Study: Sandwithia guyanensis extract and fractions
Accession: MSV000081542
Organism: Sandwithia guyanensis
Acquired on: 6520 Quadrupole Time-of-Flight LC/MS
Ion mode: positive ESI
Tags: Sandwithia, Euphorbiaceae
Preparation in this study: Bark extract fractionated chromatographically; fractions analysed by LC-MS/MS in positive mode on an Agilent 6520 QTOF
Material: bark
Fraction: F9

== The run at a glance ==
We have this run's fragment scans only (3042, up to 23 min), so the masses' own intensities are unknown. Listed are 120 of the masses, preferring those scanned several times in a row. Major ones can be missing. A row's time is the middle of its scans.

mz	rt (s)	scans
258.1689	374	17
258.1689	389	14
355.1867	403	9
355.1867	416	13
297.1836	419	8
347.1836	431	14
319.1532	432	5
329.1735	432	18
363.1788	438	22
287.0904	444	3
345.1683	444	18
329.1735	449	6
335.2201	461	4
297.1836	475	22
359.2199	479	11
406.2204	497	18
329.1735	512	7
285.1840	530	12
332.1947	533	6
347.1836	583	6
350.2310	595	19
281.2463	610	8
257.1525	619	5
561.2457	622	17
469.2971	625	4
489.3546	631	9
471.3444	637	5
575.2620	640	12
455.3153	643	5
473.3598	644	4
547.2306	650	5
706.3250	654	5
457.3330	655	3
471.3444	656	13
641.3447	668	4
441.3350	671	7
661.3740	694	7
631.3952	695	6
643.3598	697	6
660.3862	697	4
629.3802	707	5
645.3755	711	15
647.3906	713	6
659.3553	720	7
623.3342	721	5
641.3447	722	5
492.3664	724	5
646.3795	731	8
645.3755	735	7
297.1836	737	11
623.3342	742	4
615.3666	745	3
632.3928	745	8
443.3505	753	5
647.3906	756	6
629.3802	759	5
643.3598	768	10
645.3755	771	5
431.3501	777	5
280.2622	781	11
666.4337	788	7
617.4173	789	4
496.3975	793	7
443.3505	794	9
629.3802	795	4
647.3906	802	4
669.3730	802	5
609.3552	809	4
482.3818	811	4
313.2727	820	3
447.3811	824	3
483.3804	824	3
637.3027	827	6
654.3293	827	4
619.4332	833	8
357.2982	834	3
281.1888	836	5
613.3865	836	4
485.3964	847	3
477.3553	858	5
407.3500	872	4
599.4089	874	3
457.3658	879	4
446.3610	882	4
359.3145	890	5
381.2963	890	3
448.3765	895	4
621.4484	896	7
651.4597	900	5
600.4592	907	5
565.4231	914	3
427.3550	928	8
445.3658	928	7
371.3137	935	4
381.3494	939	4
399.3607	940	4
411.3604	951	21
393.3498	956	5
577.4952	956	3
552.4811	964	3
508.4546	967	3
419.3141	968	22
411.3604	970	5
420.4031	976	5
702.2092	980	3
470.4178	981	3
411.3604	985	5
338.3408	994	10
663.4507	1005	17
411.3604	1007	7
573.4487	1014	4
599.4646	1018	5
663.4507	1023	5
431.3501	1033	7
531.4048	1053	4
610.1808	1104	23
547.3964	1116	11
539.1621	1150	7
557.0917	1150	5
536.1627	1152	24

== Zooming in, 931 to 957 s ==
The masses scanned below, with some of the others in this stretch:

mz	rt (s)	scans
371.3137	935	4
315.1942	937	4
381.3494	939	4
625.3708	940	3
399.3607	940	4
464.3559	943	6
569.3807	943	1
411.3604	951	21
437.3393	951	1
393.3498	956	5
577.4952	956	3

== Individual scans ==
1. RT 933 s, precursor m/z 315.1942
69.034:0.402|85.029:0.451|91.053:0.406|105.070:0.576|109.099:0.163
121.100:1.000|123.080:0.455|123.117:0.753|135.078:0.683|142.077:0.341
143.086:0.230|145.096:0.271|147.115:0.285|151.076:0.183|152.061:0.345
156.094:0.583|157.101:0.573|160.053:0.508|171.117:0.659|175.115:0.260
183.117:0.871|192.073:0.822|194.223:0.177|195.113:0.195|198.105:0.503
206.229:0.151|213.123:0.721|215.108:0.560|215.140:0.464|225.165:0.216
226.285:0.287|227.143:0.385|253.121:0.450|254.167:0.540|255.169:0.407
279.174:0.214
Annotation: Composition C20H27O3+; not identified further. Confidence 0.99.
Annotated peaks:
- 69.034 = C4H5O+
- 85.029 = C4H5O2+
- 105.070 = C8H9+
- 121.100 = C9H13+
- 123.080 = C8H11O+
- 123.117 = C9H15+
- 143.086 = C11H11+
- 151.076 = C9H11O2+
- 156.094 = C12H12+•
- 157.101 = C12H13+
- 171.117 = C13H15+
- 183.117 = C14H15+
- 198.105 = C14H14O+•
- 225.165 = C17H21+
- 227.143 = C16H19O+
- 253.121 = C17H17O2+
- 254.167 = C18H22O+•
- 279.174 = C20H23O+

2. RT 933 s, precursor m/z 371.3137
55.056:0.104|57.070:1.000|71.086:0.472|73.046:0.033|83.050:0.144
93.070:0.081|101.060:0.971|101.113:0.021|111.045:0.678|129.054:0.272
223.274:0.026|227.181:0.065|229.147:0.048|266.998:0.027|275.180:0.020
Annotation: Likely formula C22H42O4 ([M+H]+, ion C22H43O4+). Confidence 0.96. Likely class: Fatty Acyls.
Annotated peaks:
- 57.070 = C4H9+
- 71.086 = C5H11+
- 83.050 = C5H7O+
- 93.070 = C7H9+
- 101.060 = C5H9O2+
- 111.045 = C6H7O2+
- 129.054 = C6H9O3+

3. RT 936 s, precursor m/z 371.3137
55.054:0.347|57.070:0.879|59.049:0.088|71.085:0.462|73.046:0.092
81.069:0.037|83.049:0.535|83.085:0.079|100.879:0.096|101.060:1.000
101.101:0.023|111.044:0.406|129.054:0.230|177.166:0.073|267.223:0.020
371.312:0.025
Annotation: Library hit: Di(2-ethylhexyl) adipate; C22H42O4; [M+H]+; CCCCC(CC)COC(=O)CCCCC(=O)OCC(CC)CCCC.
Annotated peaks:
- 55.054 = C4H7+
- 57.070 = C4H9+ (piece *CCCC)
- 59.049 = C3H7O+
- 71.085 = C5H11+
- 83.049 = C5H7O+
- 101.060 = C5H9O2+
- 111.044 = C6H7O2+
- 129.054 = C6H9O3+
- 371.312 = C22H43O4+ precursor

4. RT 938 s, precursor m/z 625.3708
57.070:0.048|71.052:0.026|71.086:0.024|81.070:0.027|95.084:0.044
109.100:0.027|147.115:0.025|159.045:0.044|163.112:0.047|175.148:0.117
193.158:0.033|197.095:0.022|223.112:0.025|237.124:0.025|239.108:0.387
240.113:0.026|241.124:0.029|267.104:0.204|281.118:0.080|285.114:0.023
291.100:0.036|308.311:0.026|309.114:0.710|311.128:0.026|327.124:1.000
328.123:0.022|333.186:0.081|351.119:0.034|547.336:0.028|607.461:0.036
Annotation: Ion formula probably C37H53O8+.

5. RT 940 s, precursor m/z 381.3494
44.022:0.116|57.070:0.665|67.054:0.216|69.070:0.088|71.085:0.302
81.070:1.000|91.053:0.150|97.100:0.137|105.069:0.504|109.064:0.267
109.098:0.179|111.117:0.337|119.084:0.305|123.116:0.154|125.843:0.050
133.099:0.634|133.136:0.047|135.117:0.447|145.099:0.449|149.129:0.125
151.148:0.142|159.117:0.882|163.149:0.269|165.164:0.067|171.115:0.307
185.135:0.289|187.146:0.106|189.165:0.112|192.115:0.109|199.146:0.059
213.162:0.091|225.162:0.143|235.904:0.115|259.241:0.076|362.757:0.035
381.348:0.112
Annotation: Ion formula probably C28H45+. Confidence 0.84.
Annotated peaks:
- 57.070 = C4H9+
- 67.054 = C5H7+
- 69.070 = C5H9+
- 71.085 = C5H11+
- 81.070 = C6H9+
- 91.053 = C7H7+
- 105.069 = C8H9+
- 111.117 = C8H15+
- 135.117 = C10H15+
- 151.148 = C11H19+
- 159.117 = C12H15+
- 163.149 = C12H19+
- 165.164 = C12H21+
- 259.241 = C19H31+
- 381.348 = C28H45+ precursor

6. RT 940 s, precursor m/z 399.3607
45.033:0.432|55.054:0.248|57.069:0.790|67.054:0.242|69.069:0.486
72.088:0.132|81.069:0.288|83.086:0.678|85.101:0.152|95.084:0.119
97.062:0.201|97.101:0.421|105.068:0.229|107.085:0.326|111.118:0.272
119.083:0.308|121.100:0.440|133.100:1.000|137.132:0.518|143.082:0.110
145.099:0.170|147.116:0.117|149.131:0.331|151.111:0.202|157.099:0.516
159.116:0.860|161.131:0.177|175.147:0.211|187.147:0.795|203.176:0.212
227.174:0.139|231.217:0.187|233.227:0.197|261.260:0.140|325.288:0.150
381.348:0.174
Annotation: Composition C28H47O+; not identified further. Confidence 0.99.
Annotated peaks:
- 45.033 = C2H5O+
- 55.054 = C4H7+
- 57.069 = C4H9+
- 67.054 = C5H7+
- 69.069 = C5H9+
- 81.069 = C6H9+
- 83.086 = C6H11+
- 85.101 = C6H13+
- 97.101 = C7H13+
- 107.085 = C8H11+
- 111.118 = C8H15+
- 137.132 = C10H17+
- 147.116 = C11H15+
- 151.111 = C10H15O+
- 159.116 = C12H15+
- 187.147 = C14H19+
- 233.227 = C17H29+
- 325.288 = C24H37+
Ranked candidates for C28H46O [M+H]+:
- fecosterol, C=C(CCC(C)C1CCC2C3=C(CCC21C)C1(C)CCC(O)CC1CC3)C(C)C (23%)
- ergosta-5,7-dien-3betabeta-ol, CC(C)C(C)CCC(C)C1CCC2C3=CC=C4CC(O)CCC4(C)C3CCC21C (17%)
- 24-Methylenecholesterol, C=C(CCC(C)C1CCC2C3CC=C4CC(O)CCC4(C)C3CCC12C)C(C)C (13%)
- Brassicasterol, CC(C)C(C)C=CC(C)C1CCC2C3CC=C4CC(O)CCC4(C)C3CCC12C (7%)
- none of these (40%)

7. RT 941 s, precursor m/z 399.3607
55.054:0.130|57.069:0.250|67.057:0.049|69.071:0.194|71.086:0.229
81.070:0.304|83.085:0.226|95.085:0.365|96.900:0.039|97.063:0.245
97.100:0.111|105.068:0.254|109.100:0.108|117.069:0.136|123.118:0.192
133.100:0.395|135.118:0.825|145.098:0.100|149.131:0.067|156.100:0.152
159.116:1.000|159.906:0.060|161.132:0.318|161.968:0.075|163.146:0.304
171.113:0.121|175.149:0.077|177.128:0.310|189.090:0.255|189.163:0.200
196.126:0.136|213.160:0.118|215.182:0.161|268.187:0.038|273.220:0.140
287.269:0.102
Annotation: Composition C28H47O+; not identified further. Confidence 0.99.
Annotated peaks:
- 55.054 = C4H7+
- 57.069 = C4H9+
- 69.071 = C5H9+
- 71.086 = C5H11+
- 81.070 = C6H9+
- 83.085 = C6H11+
- 95.085 = C7H11+
- 135.118 = C10H15+
- 159.116 = C12H15+
- 161.132 = C12H17+
- 175.149 = C13H19+
- 177.128 = C12H17O+
- 189.163 = C14H21+
- 273.220 = C19H29O+
Ranked candidates for C28H46O [M+H]+:
- CC(CCC1CC1(C)C)C1CCC2C3CC=C4CC(O)CCC4(C)C3CCC12C (5%)
- 4alpha-methyl-5alpha-cholest-7-en-3-one, CC(C)CCCC(C)C1CCC2C3=CCC4C(C)C(=O)CCC4(C)C3CCC21C (5%)
- CC(C)=C(C)CCC(C)C1CCC2C3CC=C4CCCC(O)C4(C)C3CCC12C (4%)
- none of these (86%)

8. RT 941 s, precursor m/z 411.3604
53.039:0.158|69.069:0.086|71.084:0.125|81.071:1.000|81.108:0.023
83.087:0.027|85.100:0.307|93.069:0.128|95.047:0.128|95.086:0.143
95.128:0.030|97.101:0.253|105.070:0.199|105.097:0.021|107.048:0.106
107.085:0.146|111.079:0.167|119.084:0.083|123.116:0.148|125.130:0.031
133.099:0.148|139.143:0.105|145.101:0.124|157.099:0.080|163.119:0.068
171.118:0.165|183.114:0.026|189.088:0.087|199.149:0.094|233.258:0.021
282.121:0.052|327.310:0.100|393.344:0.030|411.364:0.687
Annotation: Composition C29H47O+; not identified further. Confidence 0.97.
Annotated peaks:
- 53.039 = C4H5+
- 69.069 = C5H9+
- 81.071 = C6H9+
- 85.100 = C6H13+
- 93.069 = C7H9+
- 95.086 = C7H11+
- 97.101 = C7H13+
- 105.070 = C8H9+
- 107.085 = C8H11+
- 123.116 = C9H15+
- 145.101 = C11H13+
- 199.149 = C15H19+
- 411.364 = C29H47O+ precursor
Ranked candidates for C29H46O [M+H]+:
- 4,4-Dimethylcholesta-8,14,24-trienol, CC(C)=CCCC(C)C1CC=C2C3=C(CCC21C)C1(C)CCC(O)C(C)(C)C1CC3 (9%)
- CCC(CCC(C)C1CCC2C3CC(=O)C4=CC=CCC4(C)C3CCC12C)C(C)C (3%)
- none of these (88%)

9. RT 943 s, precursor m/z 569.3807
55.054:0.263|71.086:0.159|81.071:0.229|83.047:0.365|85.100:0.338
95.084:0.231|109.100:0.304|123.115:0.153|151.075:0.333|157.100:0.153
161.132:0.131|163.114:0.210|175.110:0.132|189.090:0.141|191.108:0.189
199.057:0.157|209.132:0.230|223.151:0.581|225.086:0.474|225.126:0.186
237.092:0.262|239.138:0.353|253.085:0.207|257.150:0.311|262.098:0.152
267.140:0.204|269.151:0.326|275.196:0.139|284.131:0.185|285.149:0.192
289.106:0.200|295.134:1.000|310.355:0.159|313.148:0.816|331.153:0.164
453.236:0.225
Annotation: By mass alone: 71.086 C5H11+, 55.054 C4H7+.

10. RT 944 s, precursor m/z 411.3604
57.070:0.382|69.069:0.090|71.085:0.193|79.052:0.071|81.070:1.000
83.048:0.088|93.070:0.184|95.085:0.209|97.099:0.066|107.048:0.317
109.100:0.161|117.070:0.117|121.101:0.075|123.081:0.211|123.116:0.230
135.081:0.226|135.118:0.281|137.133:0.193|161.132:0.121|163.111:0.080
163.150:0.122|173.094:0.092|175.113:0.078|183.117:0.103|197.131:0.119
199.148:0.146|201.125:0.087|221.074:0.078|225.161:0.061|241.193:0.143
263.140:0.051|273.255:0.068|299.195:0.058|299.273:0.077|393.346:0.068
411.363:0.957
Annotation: Composition C29H47O+; not identified further. Confidence 0.95.
Annotated peaks:
- 57.070 = C4H9+
- 69.069 = C5H9+
- 71.085 = C5H11+
- 81.070 = C6H9+
- 93.070 = C7H9+
- 95.085 = C7H11+
- 107.048 = C7H7O+
- 117.070 = C9H9+
- 121.101 = C9H13+
- 123.081 = C8H11O+
- 135.081 = C9H11O+
- 137.133 = C10H17+
- 161.132 = C12H17+
- 163.111 = C11H15O+
- 175.113 = C12H15O+
- 183.117 = C14H15+
- 199.148 = C15H19+
- 299.273 = C22H35+
- 411.363 = C29H47O+ precursor
Ranked candidates for C29H46O [M+H]+:
- C=C1C(=O)CC2CCC3(C)C4CCC5(C)C(C(C)CCCC(C)C)CCC5C4CC123 (8%)
- C=C1C(=C)C2(C)C(CCC3C4CCC(C(C)CCCC(C)C)C4(C)CCC32)CC1=O (6%)
- CC1=CC2CCC3(C)C4CCC5(C)C(C(C)CCCC(C)C)CCC5C4CC23C1=O (4%)
- C=C1CC2CCC3(C)C4CCC5(C)C(C(C)CCCC(C)C)CCC5C4CC23C1=O (3%)
- none of these (79%)

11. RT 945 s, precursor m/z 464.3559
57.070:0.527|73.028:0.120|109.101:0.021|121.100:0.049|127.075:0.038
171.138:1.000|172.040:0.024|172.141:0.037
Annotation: [M+NH4]+ of C24H46O7: Tetraethylene glycol di(2-ethylhexanoate), CCCCC(CC)C(=O)OCCOCCOCCOCCOC(=O)C(CC)CCCC. Confidence 0.91. Likely class: Fatty Acyls.
Annotated peaks:
- 57.070 = C4H9+ (piece *CCCC)
- 73.028 = C3H5O2+
- 171.138 = C10H19O2+ (piece *CCOC(=O)C(CC)CCCC)
Ranked candidates for C24H46O7 [M+NH4]+:
- Tetraethylene glycol di(2-ethylhexanoate), CCCCC(CC)C(=O)OCCOCCOCCOCCOC(=O)C(CC)CCCC (91%)
- none of these (9%)

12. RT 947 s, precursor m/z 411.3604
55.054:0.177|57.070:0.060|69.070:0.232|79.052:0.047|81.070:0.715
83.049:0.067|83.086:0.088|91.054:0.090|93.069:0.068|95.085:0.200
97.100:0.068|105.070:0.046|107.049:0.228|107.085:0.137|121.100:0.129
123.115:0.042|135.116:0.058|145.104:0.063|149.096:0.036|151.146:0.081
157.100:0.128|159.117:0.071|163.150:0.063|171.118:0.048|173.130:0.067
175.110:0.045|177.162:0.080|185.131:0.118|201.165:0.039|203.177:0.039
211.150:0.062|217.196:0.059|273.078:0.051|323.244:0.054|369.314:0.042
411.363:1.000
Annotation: Composition C29H47O+; not identified further. Confidence 0.99.
Annotated peaks:
- 55.054 = C4H7+
- 57.070 = C4H9+
- 69.070 = C5H9+
- 81.070 = C6H9+
- 83.049 = C5H7O+
- 83.086 = C6H11+
- 91.054 = C7H7+
- 95.085 = C7H11+
- 105.070 = C8H9+
- 107.049 = C7H7O+
- 107.085 = C8H11+
- 135.116 = C10H15+
- 149.096 = C10H13O+
- 159.117 = C12H15+
- 369.314 = C26H41O+
- 411.363 = C29H47O+ precursor
Ranked candidates:
- 4,4-Dimethylcholesta-8,14,24-trienol, CC(C)=CCCC(C)C1CC=C2C3=C(CCC21C)C1(C)CCC(O)C(C)(C)C1CC3 as [M+H]+ (9%)
- CC(C)=CCCC(C)C1CCC2C3=C(CCC21C)C1(C)CCC(O)C(C)(CO)C1CC3 as [M+H-H2O]+ (4%)
- CC1=CC2CCC3(C)C4CCC5(C)C(C(C)CCCC(C)C)CCC5C4CC23C1=O as [M+H]+ (4%)
- CCC(CCC(C)C1CCC2C3CC(=O)C4=CC=CCC4(C)C3CCC12C)C(C)C as [M+H]+ (3%)
- none of these (80%)

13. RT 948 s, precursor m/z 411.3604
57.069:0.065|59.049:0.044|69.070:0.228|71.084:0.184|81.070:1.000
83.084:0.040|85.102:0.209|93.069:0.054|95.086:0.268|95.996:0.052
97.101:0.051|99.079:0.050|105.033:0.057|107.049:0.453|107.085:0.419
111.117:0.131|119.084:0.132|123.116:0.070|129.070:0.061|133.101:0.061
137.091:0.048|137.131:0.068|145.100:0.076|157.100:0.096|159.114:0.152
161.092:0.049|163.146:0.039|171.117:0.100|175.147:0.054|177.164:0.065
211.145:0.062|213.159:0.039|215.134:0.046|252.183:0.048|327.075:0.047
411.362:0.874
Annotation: Composition C29H47O+; not identified further. Confidence 0.97.
Annotated peaks:
- 59.049 = C3H7O+
- 69.070 = C5H9+
- 81.070 = C6H9+
- 85.102 = C6H13+
- 93.069 = C7H9+
- 95.086 = C7H11+
- 97.101 = C7H13+
- 105.033 = C7H5O+
- 107.049 = C7H7O+
- 107.085 = C8H11+
- 111.117 = C8H15+
- 129.070 = C10H9+
- 133.101 = C10H13+
- 171.117 = C13H15+
- 175.147 = C13H19+
- 177.164 = C13H21+
- 411.362 = C29H47O+ precursor
Ranked candidates for C29H46O [M+H]+:
- Stigmasta-3,5-dien-7-one, CCC(CCC(C)C1CCC2C3C(=O)C=C4C=CCCC4(C)C3CCC12C)C(C)C (9%)
- CC(C)CCCC(C)C1CCC2C3C=CC4=CC(=O)C(C)C(C)C4(C)C3CCC12C (6%)
- CCC(CCC(C)C1CCC2C3CC(=O)C4=CC=CCC4(C)C3CCC12C)C(C)C (4%)
- C=C1C(=C)C2(C)C(CCC3C4CCC(C(C)CCCC(C)C)C4(C)CCC32)CC1=O (3%)
- none of these (78%)

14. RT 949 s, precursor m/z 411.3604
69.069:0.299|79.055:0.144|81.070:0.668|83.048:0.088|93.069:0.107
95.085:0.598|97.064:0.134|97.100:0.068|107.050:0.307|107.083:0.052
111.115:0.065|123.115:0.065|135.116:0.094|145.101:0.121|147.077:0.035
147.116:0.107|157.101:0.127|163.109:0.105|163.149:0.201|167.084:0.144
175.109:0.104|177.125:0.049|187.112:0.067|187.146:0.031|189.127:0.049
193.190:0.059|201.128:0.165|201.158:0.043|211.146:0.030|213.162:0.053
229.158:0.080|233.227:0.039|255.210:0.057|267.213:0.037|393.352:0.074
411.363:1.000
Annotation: Composition C29H47O+; not identified further. Confidence 0.96.
Annotated peaks:
- 69.069 = C5H9+
- 79.055 = C6H7+
- 81.070 = C6H9+
- 97.100 = C7H13+
- 107.050 = C7H7O+
- 135.116 = C10H15+
- 145.101 = C11H13+
- 147.116 = C11H15+
- 157.101 = C12H13+
- 163.149 = C12H19+
- 187.112 = C13H15O+
- 189.127 = C13H17O+
- 201.128 = C14H17O+
- 229.158 = C16H21O+
- 233.227 = C17H29+
- 255.210 = C19H27+
- 393.352 = C29H45+
- 411.363 = C29H47O+ precursor
Ranked candidates for C29H46O [M+H]+:
- Stigmasta-3,5-dien-7-one, CCC(CCC(C)C1CCC2C3C(=O)C=C4C=CCCC4(C)C3CCC12C)C(C)C (15%)
- CCC1=CC2=CC(=O)CCC2(C)C2CCC3(C)C(C(C)CCCC(C)C)CCC3C12 (10%)
- CCC(CCC(C)C1CCC2C3CC(=O)C4=CC=CCC4(C)C3CCC12C)C(C)C (5%)
- none of these (70%)

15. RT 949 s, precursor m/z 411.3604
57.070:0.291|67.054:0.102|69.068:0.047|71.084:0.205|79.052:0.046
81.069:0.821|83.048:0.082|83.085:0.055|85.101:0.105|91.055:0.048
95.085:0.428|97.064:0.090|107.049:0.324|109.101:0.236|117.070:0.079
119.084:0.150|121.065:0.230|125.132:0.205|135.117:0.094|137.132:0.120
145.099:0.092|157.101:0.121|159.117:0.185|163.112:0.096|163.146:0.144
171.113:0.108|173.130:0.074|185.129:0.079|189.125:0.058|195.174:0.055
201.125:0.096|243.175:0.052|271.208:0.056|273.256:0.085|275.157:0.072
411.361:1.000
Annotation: Composition C29H47O+; not identified further. Confidence 0.97.
Annotated peaks:
- 57.070 = C4H9+
- 67.054 = C5H7+
- 81.069 = C6H9+
- 83.085 = C6H11+
- 85.101 = C6H13+
- 91.055 = C7H7+
- 95.085 = C7H11+
- 107.049 = C7H7O+
- 109.101 = C8H13+
- 117.070 = C9H9+
- 121.065 = C8H9O+
- 125.132 = C9H17+
- 135.117 = C10H15+
- 137.132 = C10H17+
- 157.101 = C12H13+
- 159.117 = C12H15+
- 163.112 = C11H15O+
- 195.174 = C13H23O+
- 243.175 = C17H23O+
- 411.361 = C29H47O+ precursor
Ranked candidates for C29H46O [M+H]+:
- CCC(CCC(C)C1CCC2C3CC=C4CC(=O)C=CC4(C)C3CCC12C)C(C)C (24%)
- Stigmasta-3,5-dien-7-one, CCC(CCC(C)C1CCC2C3C(=O)C=C4C=CCCC4(C)C3CCC12C)C(C)C (15%)
- CCC(CCC(C)C1CCC2C3CC(=O)C4=CC=CCC4(C)C3CCC12C)C(C)C (5%)
- none of these (56%)

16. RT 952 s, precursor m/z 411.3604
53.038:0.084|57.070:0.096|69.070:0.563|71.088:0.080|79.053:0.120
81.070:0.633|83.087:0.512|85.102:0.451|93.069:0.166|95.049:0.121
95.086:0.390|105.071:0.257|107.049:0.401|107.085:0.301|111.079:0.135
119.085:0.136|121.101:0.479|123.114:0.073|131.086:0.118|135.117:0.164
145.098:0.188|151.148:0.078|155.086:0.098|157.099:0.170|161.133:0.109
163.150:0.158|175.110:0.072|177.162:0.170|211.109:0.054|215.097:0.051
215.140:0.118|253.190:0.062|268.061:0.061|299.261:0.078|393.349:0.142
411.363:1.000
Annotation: Composition C29H47O+; not identified further. Confidence 1.00.
Annotated peaks:
- 53.038 = C4H5+
- 57.070 = C4H9+
- 69.070 = C5H9+
- 81.070 = C6H9+
- 85.102 = C6H13+
- 93.069 = C7H9+
- 95.049 = C6H7O+
- 95.086 = C7H11+
- 105.071 = C8H9+
- 107.049 = C7H7O+
- 107.085 = C8H11+
- 119.085 = C9H11+
- 121.101 = C9H13+
- 131.086 = C10H11+
- 135.117 = C10H15+
- 151.148 = C11H19+
- 155.086 = C12H11+
- 161.133 = C12H17+
- 411.363 = C29H47O+ precursor
Ranked candidates for C29H46O [M+H]+:
- CCC(CCC(C)C1CCC2C3CC=C4CC(=O)C=CC4(C)C3CCC12C)C(C)C (15%)
- Stigmasta-3,5-dien-7-one, CCC(CCC(C)C1CCC2C3C(=O)C=C4C=CCCC4(C)C3CCC12C)C(C)C (11%)
- none of these (74%)

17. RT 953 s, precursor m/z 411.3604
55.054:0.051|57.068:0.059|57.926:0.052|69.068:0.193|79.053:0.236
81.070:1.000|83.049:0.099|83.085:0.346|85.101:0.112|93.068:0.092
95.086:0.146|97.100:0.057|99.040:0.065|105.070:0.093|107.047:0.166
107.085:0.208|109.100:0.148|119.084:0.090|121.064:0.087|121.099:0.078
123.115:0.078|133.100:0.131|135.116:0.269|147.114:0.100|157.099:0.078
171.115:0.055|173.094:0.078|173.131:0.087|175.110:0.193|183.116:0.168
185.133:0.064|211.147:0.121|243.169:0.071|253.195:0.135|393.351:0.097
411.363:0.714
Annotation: Composition C29H47O+; not identified further. Confidence 0.96. Likely class: Steroids and steroid derivatives.
Annotated peaks:
- 55.054 = C4H7+
- 81.070 = C6H9+
- 83.049 = C5H7O+
- 83.085 = C6H11+
- 85.101 = C6H13+
- 95.086 = C7H11+
- 105.070 = C8H9+
- 107.085 = C8H11+
- 109.100 = C8H13+
- 121.064 = C8H9O+
- 183.116 = C14H15+
- 185.133 = C14H17+
- 253.195 = C19H25+
- 393.351 = C29H45+
- 411.363 = C29H47O+ precursor
Ranked candidates for C29H46O [M+H]+:
- 4alpha-methyl-5alpha-ergosta-8,14,24(28)-trien-3beta-ol, C=C(CCC(C)C1CC=C2C3=C(CCC21C)C1(C)CCC(O)C(C)C1CC3)C(C)C (15%)
- 4,4-Dimethylcholesta-8,14,24-trienol, CC(C)=CCCC(C)C1CC=C2C3=C(CCC21C)C1(C)CCC(O)C(C)(C)C1CC3 (9%)
- CCCC(C)=CCCC(C)C1CC=C2C3=C(CCC21C)C1(C)CCC(O)CC1CC3 (4%)
- none of these (72%)

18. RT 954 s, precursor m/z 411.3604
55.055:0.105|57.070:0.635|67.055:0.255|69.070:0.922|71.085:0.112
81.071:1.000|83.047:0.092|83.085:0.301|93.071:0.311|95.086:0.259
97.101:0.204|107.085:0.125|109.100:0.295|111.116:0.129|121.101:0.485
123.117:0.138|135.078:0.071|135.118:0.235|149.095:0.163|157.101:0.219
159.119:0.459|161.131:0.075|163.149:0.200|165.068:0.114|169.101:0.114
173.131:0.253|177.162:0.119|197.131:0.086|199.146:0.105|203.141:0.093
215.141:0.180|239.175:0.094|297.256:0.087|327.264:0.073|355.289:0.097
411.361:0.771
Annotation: Composition C29H47O+; not identified further. Confidence 1.00.
Annotated peaks:
- 55.055 = C4H7+
- 57.070 = C4H9+
- 69.070 = C5H9+
- 71.085 = C5H11+
- 81.071 = C6H9+
- 83.085 = C6H11+
- 95.086 = C7H11+
- 97.101 = C7H13+
- 107.085 = C8H11+
- 109.100 = C8H13+
- 121.101 = C9H13+
- 123.117 = C9H15+
- 157.101 = C12H13+
- 163.149 = C12H19+
- 169.101 = C13H13+
- 411.361 = C29H47O+ precursor
Ranked candidates for C29H46O [M+H]+:
- CCC(CCC(C)C1CCC2C3CC=C4CC(=O)C=CC4(C)C3CCC12C)C(C)C (15%)
- Stigmasta-3,5-dien-7-one, CCC(CCC(C)C1CCC2C3C(=O)C=C4C=CCCC4(C)C3CCC12C)C(C)C (11%)
- none of these (74%)

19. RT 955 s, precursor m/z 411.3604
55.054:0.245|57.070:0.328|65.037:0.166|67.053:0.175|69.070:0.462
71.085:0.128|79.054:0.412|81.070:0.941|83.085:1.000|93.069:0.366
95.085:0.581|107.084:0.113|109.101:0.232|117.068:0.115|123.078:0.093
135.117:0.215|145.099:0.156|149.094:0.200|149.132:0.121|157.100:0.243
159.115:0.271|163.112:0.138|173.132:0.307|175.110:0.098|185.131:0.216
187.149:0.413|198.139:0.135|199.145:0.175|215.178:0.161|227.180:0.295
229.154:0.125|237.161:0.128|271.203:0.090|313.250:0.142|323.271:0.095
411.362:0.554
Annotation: Composition C29H47O+; not identified further. Confidence 0.98.
Annotated peaks:
- 55.054 = C4H7+
- 57.070 = C4H9+
- 69.070 = C5H9+
- 71.085 = C5H11+
- 79.054 = C6H7+
- 81.070 = C6H9+
- 83.085 = C6H11+
- 109.101 = C8H13+
- 135.117 = C10H15+
- 149.132 = C11H17+
- 163.112 = C11H15O+
- 173.132 = C13H17+
- 187.149 = C14H19+
- 227.180 = C17H23+
- 411.362 = C29H47O+ precursor
Ranked candidates for C29H46O [M+H]+:
- CCC(C=CC(C)C1CCC2C3CC(=O)C45CC4CCC5(C)C3CCC12C)C(C)C (15%)
- CCC(C=CC(C)C1CCC2C3CC(=O)C4CC=CCC4(C)C3CCC12C)C(C)C (14%)
- CCC(C=CC(C)C1CCC2C3CC(=O)C4=CCCCC4(C)C3CCC12C)C(C)C (10%)
- 4,4-Dimethylcholesta-8,14,24-trienol, CC(C)=CCCC(C)C1CC=C2C3=C(CCC21C)C1(C)CCC(O)C(C)(C)C1CC3 (7%)
- none of these (54%)

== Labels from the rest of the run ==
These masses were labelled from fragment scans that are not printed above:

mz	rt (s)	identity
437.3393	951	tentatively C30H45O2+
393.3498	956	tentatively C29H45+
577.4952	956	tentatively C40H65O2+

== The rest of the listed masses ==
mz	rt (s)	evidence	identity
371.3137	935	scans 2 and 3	putatively Di(2-ethylhexyl) adipate, C22H42O4 [M+H]+, usually a lab contaminant
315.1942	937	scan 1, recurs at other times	C20H27O3+ (perhaps background, or a peak's tail)
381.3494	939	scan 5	tentatively C28H45+
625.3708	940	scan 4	tentatively C37H53O8+
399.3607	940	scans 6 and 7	C28H47O+
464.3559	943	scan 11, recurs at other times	Tetraethylene glycol di(2-ethylhexanoate), C24H46O7 [M+NH4]+, usually a lab contaminant (perhaps background, or a peak's tail)
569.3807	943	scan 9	unknown
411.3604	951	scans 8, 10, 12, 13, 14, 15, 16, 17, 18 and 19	C29H47O+